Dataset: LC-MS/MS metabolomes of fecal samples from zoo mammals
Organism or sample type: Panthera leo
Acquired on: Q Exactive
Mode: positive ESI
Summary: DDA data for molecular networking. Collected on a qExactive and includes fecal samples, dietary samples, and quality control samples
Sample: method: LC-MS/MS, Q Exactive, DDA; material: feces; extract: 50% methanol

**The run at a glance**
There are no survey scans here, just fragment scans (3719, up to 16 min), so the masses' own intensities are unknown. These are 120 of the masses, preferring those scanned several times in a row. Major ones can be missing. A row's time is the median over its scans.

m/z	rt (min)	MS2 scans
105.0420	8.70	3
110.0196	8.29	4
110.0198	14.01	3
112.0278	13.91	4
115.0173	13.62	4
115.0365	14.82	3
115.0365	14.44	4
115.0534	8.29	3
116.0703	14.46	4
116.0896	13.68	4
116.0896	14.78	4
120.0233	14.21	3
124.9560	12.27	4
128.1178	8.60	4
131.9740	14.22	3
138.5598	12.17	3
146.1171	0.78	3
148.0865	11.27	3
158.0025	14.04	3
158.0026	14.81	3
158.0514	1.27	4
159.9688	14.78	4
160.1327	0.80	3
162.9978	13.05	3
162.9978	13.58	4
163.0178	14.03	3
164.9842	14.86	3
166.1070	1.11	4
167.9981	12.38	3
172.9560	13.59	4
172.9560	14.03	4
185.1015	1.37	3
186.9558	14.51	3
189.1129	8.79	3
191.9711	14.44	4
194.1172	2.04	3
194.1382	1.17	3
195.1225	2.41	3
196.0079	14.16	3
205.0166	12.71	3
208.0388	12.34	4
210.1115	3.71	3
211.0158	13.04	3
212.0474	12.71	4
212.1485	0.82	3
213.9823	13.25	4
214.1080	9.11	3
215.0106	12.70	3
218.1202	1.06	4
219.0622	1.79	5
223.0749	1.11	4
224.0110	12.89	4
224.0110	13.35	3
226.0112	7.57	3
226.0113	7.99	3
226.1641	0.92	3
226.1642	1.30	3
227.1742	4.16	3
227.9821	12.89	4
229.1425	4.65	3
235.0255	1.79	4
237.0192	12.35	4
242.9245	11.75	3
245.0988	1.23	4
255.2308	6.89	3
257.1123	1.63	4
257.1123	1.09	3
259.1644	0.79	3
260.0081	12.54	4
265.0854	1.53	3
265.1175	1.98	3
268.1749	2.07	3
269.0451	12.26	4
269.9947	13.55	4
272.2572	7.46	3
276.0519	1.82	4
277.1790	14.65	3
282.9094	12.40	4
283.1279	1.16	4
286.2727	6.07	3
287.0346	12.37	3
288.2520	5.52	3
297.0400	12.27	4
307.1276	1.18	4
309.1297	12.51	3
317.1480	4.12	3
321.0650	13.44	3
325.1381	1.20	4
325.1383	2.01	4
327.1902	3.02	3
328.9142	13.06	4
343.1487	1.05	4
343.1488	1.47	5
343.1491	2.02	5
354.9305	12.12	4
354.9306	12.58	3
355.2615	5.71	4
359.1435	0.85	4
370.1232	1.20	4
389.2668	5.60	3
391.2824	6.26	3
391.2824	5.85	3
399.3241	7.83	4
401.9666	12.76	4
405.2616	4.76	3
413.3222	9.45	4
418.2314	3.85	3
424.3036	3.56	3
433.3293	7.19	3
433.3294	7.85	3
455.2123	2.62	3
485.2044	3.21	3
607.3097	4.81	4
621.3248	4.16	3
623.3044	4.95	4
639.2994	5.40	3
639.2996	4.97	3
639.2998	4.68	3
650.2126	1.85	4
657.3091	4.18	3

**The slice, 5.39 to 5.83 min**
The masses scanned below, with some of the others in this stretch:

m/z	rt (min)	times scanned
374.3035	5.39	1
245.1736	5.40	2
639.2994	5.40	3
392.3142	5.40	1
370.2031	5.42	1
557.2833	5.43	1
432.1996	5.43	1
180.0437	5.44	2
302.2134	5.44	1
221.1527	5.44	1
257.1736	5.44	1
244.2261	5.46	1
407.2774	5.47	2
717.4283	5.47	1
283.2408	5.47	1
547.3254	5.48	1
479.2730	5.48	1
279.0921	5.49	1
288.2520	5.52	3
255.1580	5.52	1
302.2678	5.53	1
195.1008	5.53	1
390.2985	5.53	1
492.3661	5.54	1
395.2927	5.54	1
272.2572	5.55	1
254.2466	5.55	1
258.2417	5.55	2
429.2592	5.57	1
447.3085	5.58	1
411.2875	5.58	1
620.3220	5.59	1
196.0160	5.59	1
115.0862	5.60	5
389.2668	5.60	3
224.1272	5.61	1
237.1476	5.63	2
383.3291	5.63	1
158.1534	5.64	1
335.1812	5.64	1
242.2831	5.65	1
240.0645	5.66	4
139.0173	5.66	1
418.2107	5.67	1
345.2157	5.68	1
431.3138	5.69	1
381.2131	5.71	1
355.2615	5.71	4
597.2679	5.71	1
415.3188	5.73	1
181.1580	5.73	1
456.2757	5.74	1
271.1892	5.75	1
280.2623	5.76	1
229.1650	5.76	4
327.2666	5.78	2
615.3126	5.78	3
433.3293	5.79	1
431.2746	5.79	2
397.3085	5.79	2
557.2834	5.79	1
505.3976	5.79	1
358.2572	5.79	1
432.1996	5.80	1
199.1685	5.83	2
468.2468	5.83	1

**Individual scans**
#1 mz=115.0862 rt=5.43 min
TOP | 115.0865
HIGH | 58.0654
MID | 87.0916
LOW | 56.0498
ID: Tentatively 1,3-Dimethyl-2-imidazolidinone, CN1CCN(C)C1=O (C5H10N2O, [M+H]+). (p = 0.68).
Peak assignments:
56.0498 C3H6N+ (loss of C2H5NO)
58.0654 C3H8N+ (loss of C2H3NO)
87.0916 C4H11N2+ (loss of CO)
115.0865 precursor
Possible structures for C5H10N2O [M+H]+ (probability):
1,3-Dimethyl-2-imidazolidinone, CN1CCN(C)C1=O: 0.68
1-methylpiperazin-2-one, CN1CCNCC1=O: 0.07
something else: 0.25

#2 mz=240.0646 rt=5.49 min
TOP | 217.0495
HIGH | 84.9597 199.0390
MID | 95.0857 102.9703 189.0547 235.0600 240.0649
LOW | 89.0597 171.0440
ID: Reads as calcium adduct ion (CaC8H14N3O3+). (p = 0.84)

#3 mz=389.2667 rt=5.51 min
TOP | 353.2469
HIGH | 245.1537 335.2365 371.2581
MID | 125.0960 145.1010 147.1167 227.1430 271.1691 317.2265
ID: The ion is C24H37O4+. (p = 1.00). Class: Steroids and steroid derivatives.
Peak assignments:
125.0960 C8H13O+
145.1010 C11H13+
147.1167 C11H15+
227.1430 C16H19O+
245.1537 C16H21O2+
271.1691 C18H23O2+
317.2265 C24H29+
335.2365 C24H31O+ (loss of 3 H2O)
353.2469 C24H33O2+ (loss of 2 H2O)
371.2581 C24H35O3+ (loss of H2O)

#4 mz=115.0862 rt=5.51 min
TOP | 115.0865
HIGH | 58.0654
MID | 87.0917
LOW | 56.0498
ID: Tentatively 1,3-Dimethyl-2-imidazolidinone, CN1CCN(C)C1=O (C5H10N2O, [M+H]+). (p = 0.68).
Peak assignments:
56.0498 C3H6N+ (loss of C2H5NO)
58.0654 C3H8N+ (loss of C2H3NO)
87.0917 C4H11N2+ (loss of CO)
115.0865 precursor
Possible structures for C5H10N2O [M+H]+ (probability):
1,3-Dimethyl-2-imidazolidinone, CN1CCN(C)C1=O: 0.68
1-methylpiperazin-2-one, CN1CCNCC1=O: 0.07
something else: 0.25

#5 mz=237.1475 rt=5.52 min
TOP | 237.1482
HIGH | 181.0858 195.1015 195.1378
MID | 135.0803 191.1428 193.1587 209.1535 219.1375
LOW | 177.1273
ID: The ion is C14H21O3+. (p = 1.00).
Peak assignments:
135.0803 C9H11O+
177.1273 C12H17O+ (loss of C2H4O2)
181.0858 C10H13O3+ (loss of C4H8)
191.1428 C13H19O+ (loss of CH2O2)
193.1587 C13H21O+ (loss of CO2)
195.1015 C11H15O3+ (loss of C3H6)
195.1378 C12H19O2+ (loss of C2H2O)
209.1535 C13H21O2+ (loss of CO)
219.1375 C14H19O2+ (loss of H2O)
237.1482 precursor

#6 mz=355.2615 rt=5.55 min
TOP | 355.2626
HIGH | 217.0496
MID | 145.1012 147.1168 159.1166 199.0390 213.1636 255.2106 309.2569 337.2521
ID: Neutral losses: H2O to 337.2521, CH2O2 to 309.2569. Fragments with one fitting formula: 159.1166 C12H15+, 147.1168 C11H15+, 145.1012 C11H13+. No formula scored well. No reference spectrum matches.

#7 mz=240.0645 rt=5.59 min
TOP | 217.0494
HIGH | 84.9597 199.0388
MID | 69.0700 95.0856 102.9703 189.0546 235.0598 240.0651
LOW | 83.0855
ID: Reads as calcium adduct ion (CaC8H14N3O3+). (p = 0.84)

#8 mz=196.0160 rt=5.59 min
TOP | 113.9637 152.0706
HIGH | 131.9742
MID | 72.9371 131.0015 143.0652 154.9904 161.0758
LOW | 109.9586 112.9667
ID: Reads as iron adduct ion (FeC6H10N3O+). (p = 0.86)

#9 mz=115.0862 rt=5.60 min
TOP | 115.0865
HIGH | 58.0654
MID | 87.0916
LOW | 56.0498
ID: Tentatively 1,3-Dimethyl-2-imidazolidinone, CN1CCN(C)C1=O (C5H10N2O, [M+H]+). (p = 0.68).
Peak assignments:
56.0498 C3H6N+ (loss of C2H5NO)
58.0654 C3H8N+ (loss of C2H3NO)
87.0916 C4H11N2+ (loss of CO)
115.0865 precursor
Possible structures for C5H10N2O [M+H]+ (probability):
1,3-Dimethyl-2-imidazolidinone, CN1CCN(C)C1=O: 0.68
1-methylpiperazin-2-one, CN1CCNCC1=O: 0.07
something else: 0.25

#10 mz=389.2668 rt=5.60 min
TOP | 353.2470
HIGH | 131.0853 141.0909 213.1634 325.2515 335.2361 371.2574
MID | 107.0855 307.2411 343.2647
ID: The ion is C24H37O4+. (p = 0.99). Class: Steroids and steroid derivatives.
Peak assignments:
107.0855 C8H11+
131.0853 C10H11+
141.0909 C8H13O2+
213.1634 C16H21+
307.2411 C23H31+
325.2515 C23H33O+ (loss of CH2O2 + H2O)
335.2361 C24H31O+ (loss of 3 H2O)
353.2470 C24H33O2+ (loss of 2 H2O)
371.2574 C24H35O3+ (loss of H2O)

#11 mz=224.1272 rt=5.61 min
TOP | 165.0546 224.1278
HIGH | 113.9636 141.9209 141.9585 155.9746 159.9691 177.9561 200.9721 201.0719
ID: Tentative composition C12H18NO3+. This spectrum alone may not be enough to confirm it. Much of the strong signal is not assigned to this ion.

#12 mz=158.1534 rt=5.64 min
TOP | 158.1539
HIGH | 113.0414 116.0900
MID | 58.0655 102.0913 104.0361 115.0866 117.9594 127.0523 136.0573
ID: Tentative composition C9H20NO+.

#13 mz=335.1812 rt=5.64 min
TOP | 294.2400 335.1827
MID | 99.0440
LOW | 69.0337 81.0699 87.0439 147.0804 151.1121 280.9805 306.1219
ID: Tentative composition C17H28NaO5+. Another ion of the same compound would help confirm this.

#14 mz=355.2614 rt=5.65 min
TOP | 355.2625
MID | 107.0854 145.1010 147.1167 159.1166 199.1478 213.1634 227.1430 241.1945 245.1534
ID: The ion is C24H35O2+. (p = 1.00). Class: Steroids and steroid derivatives.
Peak assignments:
107.0854 C8H11+
145.1010 C11H13+
147.1167 C11H15+
159.1166 C12H15+
199.1478 C15H19+
213.1634 C16H21+
227.1430 C16H19O+
241.1945 C18H25+
245.1534 C16H21O2+
355.2625 precursor

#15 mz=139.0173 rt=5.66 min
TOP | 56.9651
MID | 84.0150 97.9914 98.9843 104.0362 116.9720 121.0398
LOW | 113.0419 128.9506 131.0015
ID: Reads as calcium adduct ion (CaC4H7N2O+). (p = 0.92)

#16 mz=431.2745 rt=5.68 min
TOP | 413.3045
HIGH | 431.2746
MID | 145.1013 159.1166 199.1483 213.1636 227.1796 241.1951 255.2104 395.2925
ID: C24H40NaO5+; most likely C24H40O5 as [M+Na]+. No structure assigned.

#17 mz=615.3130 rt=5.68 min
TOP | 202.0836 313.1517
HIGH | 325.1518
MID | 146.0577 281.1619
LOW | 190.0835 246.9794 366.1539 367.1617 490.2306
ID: Likely Urobilinogen, CCC1=C(C)C(Cc2[nH]c(Cc3[nH]c(CC4NC(=O)C(C)=C4CC)c(C)c3CCC(=O)O)c(CCC(=O)O)c2C)NC1=O (C33H44N4O6, [M+Na]+). (p = 0.74).
Peak assignments:
146.0577 C7H9NNaO+
202.0836 C10H13NNaO2+
281.1619 C16H22N2NaO+
313.1517 C16H22N2NaO3+
325.1518 C17H22N2NaO3+
Possible structures for C33H44N4O6 [M+Na]+ (probability):
Urobilinogen, CCC1=C(C)C(Cc2[nH]c(Cc3[nH]c(CC4NC(=O)C(C)=C4CC)c(C)c3CCC(=O)O)c(CCC(=O)O)c2C)NC1=O: 0.74
CCC1=C(C)C(Cc2[nH]c(Cc3[nH]c(CC4NC(=O)C(CC)=C4C)c(C)c3CCC(=O)O)c(CCC(=O)O)c2C)NC1=O: 0.08
something else: 0.18

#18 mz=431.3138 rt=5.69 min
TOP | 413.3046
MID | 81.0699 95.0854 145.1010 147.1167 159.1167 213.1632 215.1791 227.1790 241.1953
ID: The ion is C27H43O4+. (p = 1.00). Class: Steroids and steroid derivatives.
Peak assignments:
81.0699 C6H9+
95.0854 C7H11+
145.1010 C11H13+
147.1167 C11H15+
159.1167 C12H15+
213.1632 C16H21+
215.1791 C16H23+
227.1790 C17H23+
241.1953 C18H25+
413.3046 C27H41O3+ (loss of H2O)

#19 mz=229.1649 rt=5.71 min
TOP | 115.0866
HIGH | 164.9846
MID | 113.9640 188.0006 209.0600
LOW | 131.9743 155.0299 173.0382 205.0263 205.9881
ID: The ion is C10H21N4O2+. (p = 0.99).
Peak assignments:
115.0866 C5H11N2O+

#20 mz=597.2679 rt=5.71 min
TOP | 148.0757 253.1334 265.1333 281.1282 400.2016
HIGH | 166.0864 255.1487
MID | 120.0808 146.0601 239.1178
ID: Tentative composition C34H37N4O6+. (p = 0.89). Class: Tetrapyrroles and derivatives.
Peak assignments:
120.0808 C8H10N+
146.0601 C9H8NO+
148.0757 C9H10NO+
166.0864 C9H12NO2+
239.1178 C15H15N2O+
253.1334 C16H17N2O+
255.1487 C16H19N2O+
265.1333 C17H17N2O+
281.1282 C17H17N2O2+
400.2016 C25H26N3O2+

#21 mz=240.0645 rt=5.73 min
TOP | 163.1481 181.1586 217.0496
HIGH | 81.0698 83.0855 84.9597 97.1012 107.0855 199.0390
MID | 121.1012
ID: Reads as calcium adduct ion (CaC8H14N3O3+). A better scan would help confirm this. (p = 0.82)

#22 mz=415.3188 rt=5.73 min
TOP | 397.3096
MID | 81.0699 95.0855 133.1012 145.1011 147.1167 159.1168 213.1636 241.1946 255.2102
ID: The ion is C27H43O3+. (p = 1.00). Class: Steroids and steroid derivatives.
Peak assignments:
81.0699 C6H9+
95.0855 C7H11+
133.1012 C10H13+
145.1011 C11H13+
147.1167 C11H15+
159.1168 C12H15+
213.1636 C16H21+
241.1946 C18H25+
255.2102 C19H27+
397.3096 C27H41O2+ (loss of H2O)

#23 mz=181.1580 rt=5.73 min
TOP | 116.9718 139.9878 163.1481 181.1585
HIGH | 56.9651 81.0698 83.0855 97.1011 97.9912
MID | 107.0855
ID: The ion is C12H21O+.

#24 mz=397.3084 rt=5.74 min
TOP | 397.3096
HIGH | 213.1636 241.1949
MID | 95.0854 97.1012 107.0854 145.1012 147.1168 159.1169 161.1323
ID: The ion is C27H41O2+. (p = 0.99). Class: Steroids and steroid derivatives.
Peak assignments:
95.0854 C7H11+
97.1012 C7H13+
107.0854 C8H11+
145.1012 C11H13+
147.1168 C11H15+
159.1169 C12H15+
161.1323 C12H17+
213.1636 C16H21+
241.1949 C18H25+
397.3096 precursor

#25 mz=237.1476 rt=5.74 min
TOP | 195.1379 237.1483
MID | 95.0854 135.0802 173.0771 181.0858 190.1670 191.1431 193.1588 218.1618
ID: The ion is C14H21O3+. (p = 1.00).
Peak assignments:
95.0854 C7H11+
135.0802 C9H11O+
181.0858 C10H13O3+ (loss of C4H8)
191.1431 C13H19O+ (loss of CH2O2)
193.1588 C13H21O+ (loss of CO2)
195.1379 C12H19O2+ (loss of C2H2O)
237.1483 precursor
Possible structures for C14H22O4 [M+H-H2O]+ (probability):
CCCCCc1oc(C(O)CC(=O)O)c(C)c1C (in silico): 0.13
CCCCCc1oc(CCC(=O)O)c(CO)c1C (in silico): 0.03
something else: 0.84

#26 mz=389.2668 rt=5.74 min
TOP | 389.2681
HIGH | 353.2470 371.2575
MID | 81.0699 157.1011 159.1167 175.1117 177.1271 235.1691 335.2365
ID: The ion is C24H37O4+. (p = 1.00). Class: Steroids and steroid derivatives.
Peak assignments:
81.0699 C6H9+
157.1011 C12H13+
159.1167 C12H15+
175.1117 C12H15O+
177.1271 C12H17O+
235.1691 C15H23O2+
335.2365 C24H31O+ (loss of 3 H2O)
353.2470 C24H33O2+ (loss of 2 H2O)
371.2575 C24H35O3+ (loss of H2O)
389.2681 precursor

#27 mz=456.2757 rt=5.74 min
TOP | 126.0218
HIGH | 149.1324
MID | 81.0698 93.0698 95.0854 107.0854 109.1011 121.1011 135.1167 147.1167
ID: The ion is C24H42NO5S+. (p = 0.98).
Peak assignments:
81.0698 C6H9+
93.0698 C7H9+
95.0854 C7H11+
107.0854 C8H11+
109.1011 C8H13+
121.1011 C9H13+
126.0218 C2H8NO3S+
135.1167 C10H15+
147.1167 C11H15+
149.1324 C11H17+

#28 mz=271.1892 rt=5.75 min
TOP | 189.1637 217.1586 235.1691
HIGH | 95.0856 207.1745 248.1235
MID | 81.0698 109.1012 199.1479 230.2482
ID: A weak lead: FA 15:2;O2, C15H26O4, [M+H]+. (p = 0.51).
Peak assignments:
81.0698 C6H9+
95.0856 C7H11+
109.1012 C8H13+
189.1637 C14H21+
199.1479 C15H19+
207.1745 C14H23O+ (loss of CH2O2 + H2O)
217.1586 C15H21O+ (loss of 3 H2O)
235.1691 C15H23O2+ (loss of 2 H2O)

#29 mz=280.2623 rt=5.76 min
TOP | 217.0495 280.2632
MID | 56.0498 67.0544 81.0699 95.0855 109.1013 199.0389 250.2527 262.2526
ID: The ion is C18H34NO+. A better scan would help confirm this. (p = 0.97).
Peak assignments:
56.0498 C3H6N+
67.0544 C5H7+
81.0699 C6H9+
95.0855 C7H11+
109.1013 C8H13+
250.2527 C17H32N+ (loss of CH2O)
262.2526 C18H32N+ (loss of H2O)
280.2632 precursor

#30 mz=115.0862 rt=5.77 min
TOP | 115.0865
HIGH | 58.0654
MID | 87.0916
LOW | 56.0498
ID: C5H11N2O+; most likely C5H10N2O as [M+H]+. No structure assigned. (p = 0.90).
Peak assignments:
56.0498 C3H6N+ (loss of C2H5NO)
58.0654 C3H8N+ (loss of C2H3NO)
87.0916 C4H11N2+ (loss of CO)
115.0865 precursor
Possible structures for C5H10N2O [M+H]+ (probability):
1,3-Dimethyl-2-imidazolidinone, CN1CCN(C)C1=O: 0.34
1-methylpiperazin-2-one, CN1CCNCC1=O: 0.07
something else: 0.59

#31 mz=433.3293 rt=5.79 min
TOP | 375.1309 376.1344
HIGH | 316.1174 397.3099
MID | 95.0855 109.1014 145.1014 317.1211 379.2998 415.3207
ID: The ion is C27H45O4+.

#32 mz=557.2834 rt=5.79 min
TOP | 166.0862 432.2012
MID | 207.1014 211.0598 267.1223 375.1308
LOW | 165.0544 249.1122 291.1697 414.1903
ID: Tentative composition C30H41N2O8+. (p = 0.70).
Peak assignments:
166.0862 C9H12NO2+
207.1014 C12H15O3+
211.0598 C10H11O5+
267.1223 C14H19O5+
291.1697 C16H23N2O3+
432.2012 C23H30NO7+

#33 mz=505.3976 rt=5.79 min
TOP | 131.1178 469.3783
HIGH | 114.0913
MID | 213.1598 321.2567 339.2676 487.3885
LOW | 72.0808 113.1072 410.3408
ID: Level 3: related to the [M+H]+ ion of a known compound, CC(CCC(=O)OC1CCNCC1)C1CCC2C3CC(O)C4CC(O)CCC4(C)C3CCC12C, with +CH3N (+29.0265 Da). Likely C30H52N2O4, observed as [M+H]+. The scaffold is a hypothesis.
Peak assignments:
113.1072 C6H13N2+
131.1178 C6H15N2O+
213.1598 C11H21N2O2+
469.3783 C30H49N2O2+ (loss of 2 H2O)
487.3885 C30H51N2O3+ (loss of H2O)

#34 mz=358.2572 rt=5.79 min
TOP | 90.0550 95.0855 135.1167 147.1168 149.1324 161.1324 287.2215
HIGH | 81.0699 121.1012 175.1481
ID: C19H36NO5+; most likely C19H35NO5 as [M+H]+. No structure assigned. (p = 0.91).
Peak assignments:
81.0699 C6H9+
90.0550 C3H8NO2+
95.0855 C7H11+
121.1012 C9H13+
135.1167 C10H15+
147.1168 C11H15+
149.1324 C11H17+
161.1324 C12H17+
175.1481 C13H19+
287.2215 C16H31O4+ (loss of C3H5NO)

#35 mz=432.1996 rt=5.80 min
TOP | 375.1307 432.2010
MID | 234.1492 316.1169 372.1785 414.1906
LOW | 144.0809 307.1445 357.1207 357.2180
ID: Precursor ion composition C23H30NO7+; no structure assigned.
Peak assignments:
234.1492 C14H20NO2+
316.1169 C17H18NO5+
375.1307 C19H21NO7+•
414.1906 C23H28NO6+ (loss of H2O)
432.2010 precursor

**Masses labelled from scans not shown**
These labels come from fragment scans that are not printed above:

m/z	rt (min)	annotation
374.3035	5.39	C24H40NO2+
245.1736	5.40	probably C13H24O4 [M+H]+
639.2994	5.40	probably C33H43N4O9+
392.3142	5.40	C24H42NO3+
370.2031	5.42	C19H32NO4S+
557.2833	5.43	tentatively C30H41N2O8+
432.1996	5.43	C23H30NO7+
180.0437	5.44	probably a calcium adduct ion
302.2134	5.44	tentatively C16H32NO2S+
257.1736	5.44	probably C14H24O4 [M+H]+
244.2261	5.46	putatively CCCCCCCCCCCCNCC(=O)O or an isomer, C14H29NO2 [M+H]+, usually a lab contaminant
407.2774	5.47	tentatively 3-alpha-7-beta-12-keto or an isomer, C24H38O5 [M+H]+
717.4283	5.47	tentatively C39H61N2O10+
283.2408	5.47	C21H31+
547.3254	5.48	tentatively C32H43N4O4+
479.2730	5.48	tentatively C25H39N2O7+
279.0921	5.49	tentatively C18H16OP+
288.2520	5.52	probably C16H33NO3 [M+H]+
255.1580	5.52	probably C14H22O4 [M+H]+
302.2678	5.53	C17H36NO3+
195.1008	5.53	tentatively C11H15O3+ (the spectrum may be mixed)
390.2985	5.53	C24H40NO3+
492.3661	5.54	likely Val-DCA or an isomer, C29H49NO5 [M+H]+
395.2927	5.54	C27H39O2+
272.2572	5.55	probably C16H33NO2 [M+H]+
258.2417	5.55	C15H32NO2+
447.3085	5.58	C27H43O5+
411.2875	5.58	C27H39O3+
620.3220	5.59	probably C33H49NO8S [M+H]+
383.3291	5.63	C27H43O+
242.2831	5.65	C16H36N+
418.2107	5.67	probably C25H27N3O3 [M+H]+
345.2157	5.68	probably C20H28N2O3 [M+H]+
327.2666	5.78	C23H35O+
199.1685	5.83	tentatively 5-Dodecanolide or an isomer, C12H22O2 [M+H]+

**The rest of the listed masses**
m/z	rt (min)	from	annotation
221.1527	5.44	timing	probably [M+H-2H2O]+ of the molecule that gives 257.1736 (C14H24O4)
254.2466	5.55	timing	probably [M+H-H2O]+ of the molecule that gives 272.2572 (C16H33NO2)
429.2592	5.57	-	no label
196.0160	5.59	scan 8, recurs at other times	probably an iron adduct ion (perhaps background, or a peak's tail)
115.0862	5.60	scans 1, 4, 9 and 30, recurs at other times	tentatively 1,3-Dimethyl-2-imidazolidinone, C5H10N2O [M+H]+ (perhaps background, or a peak's tail)
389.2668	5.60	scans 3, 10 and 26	C24H37O4+
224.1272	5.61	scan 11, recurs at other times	tentatively C12H18NO3+ (the spectrum may be mixed) (perhaps background, or a peak's tail)
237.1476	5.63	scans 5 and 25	C14H21O3+
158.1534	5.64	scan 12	tentatively C9H20NO+
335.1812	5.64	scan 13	tentatively C17H28NaO5+
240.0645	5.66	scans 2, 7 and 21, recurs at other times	probably a calcium adduct ion (perhaps background, or a peak's tail)
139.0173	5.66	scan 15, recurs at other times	probably a calcium adduct ion (perhaps background, or a peak's tail)
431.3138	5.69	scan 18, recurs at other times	C27H43O4+ (perhaps background, or a peak's tail)
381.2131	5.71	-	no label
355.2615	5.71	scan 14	C24H35O2+
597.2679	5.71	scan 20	tentatively C34H37N4O6+
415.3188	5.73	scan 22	C27H43O3+
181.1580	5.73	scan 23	probably C12H21O+
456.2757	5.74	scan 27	C24H42NO5S+
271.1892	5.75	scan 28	tentatively FA 15:2;O2, C15H26O4 [M+H]+
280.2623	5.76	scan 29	probably C18H34NO+
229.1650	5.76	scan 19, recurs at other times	C10H21N4O2+ (perhaps background, or a peak's tail)
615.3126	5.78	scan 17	likely Urobilinogen, C33H44N4O6 [M+Na]+
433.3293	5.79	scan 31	probably C27H45O4+
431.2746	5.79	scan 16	probably C24H40O5 [M+Na]+
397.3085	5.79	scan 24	C27H41O2+
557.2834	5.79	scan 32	tentatively C30H41N2O8+
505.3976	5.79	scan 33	probably C30H52N2O4 [M+H]+
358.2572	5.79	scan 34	probably C19H35NO5 [M+H]+
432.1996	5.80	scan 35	C23H30NO7+
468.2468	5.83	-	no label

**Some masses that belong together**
- At 5.44 min, 2 masses probably come from one molecule, C14H24O4: 257.1736 [M+H]+ and 221.1527 [M+H-2H2O]+.
- At 5.55 min, 2 masses probably come from one molecule, C16H33NO2: 272.2572 [M+H]+ and 254.2466 [M+H-H2O]+.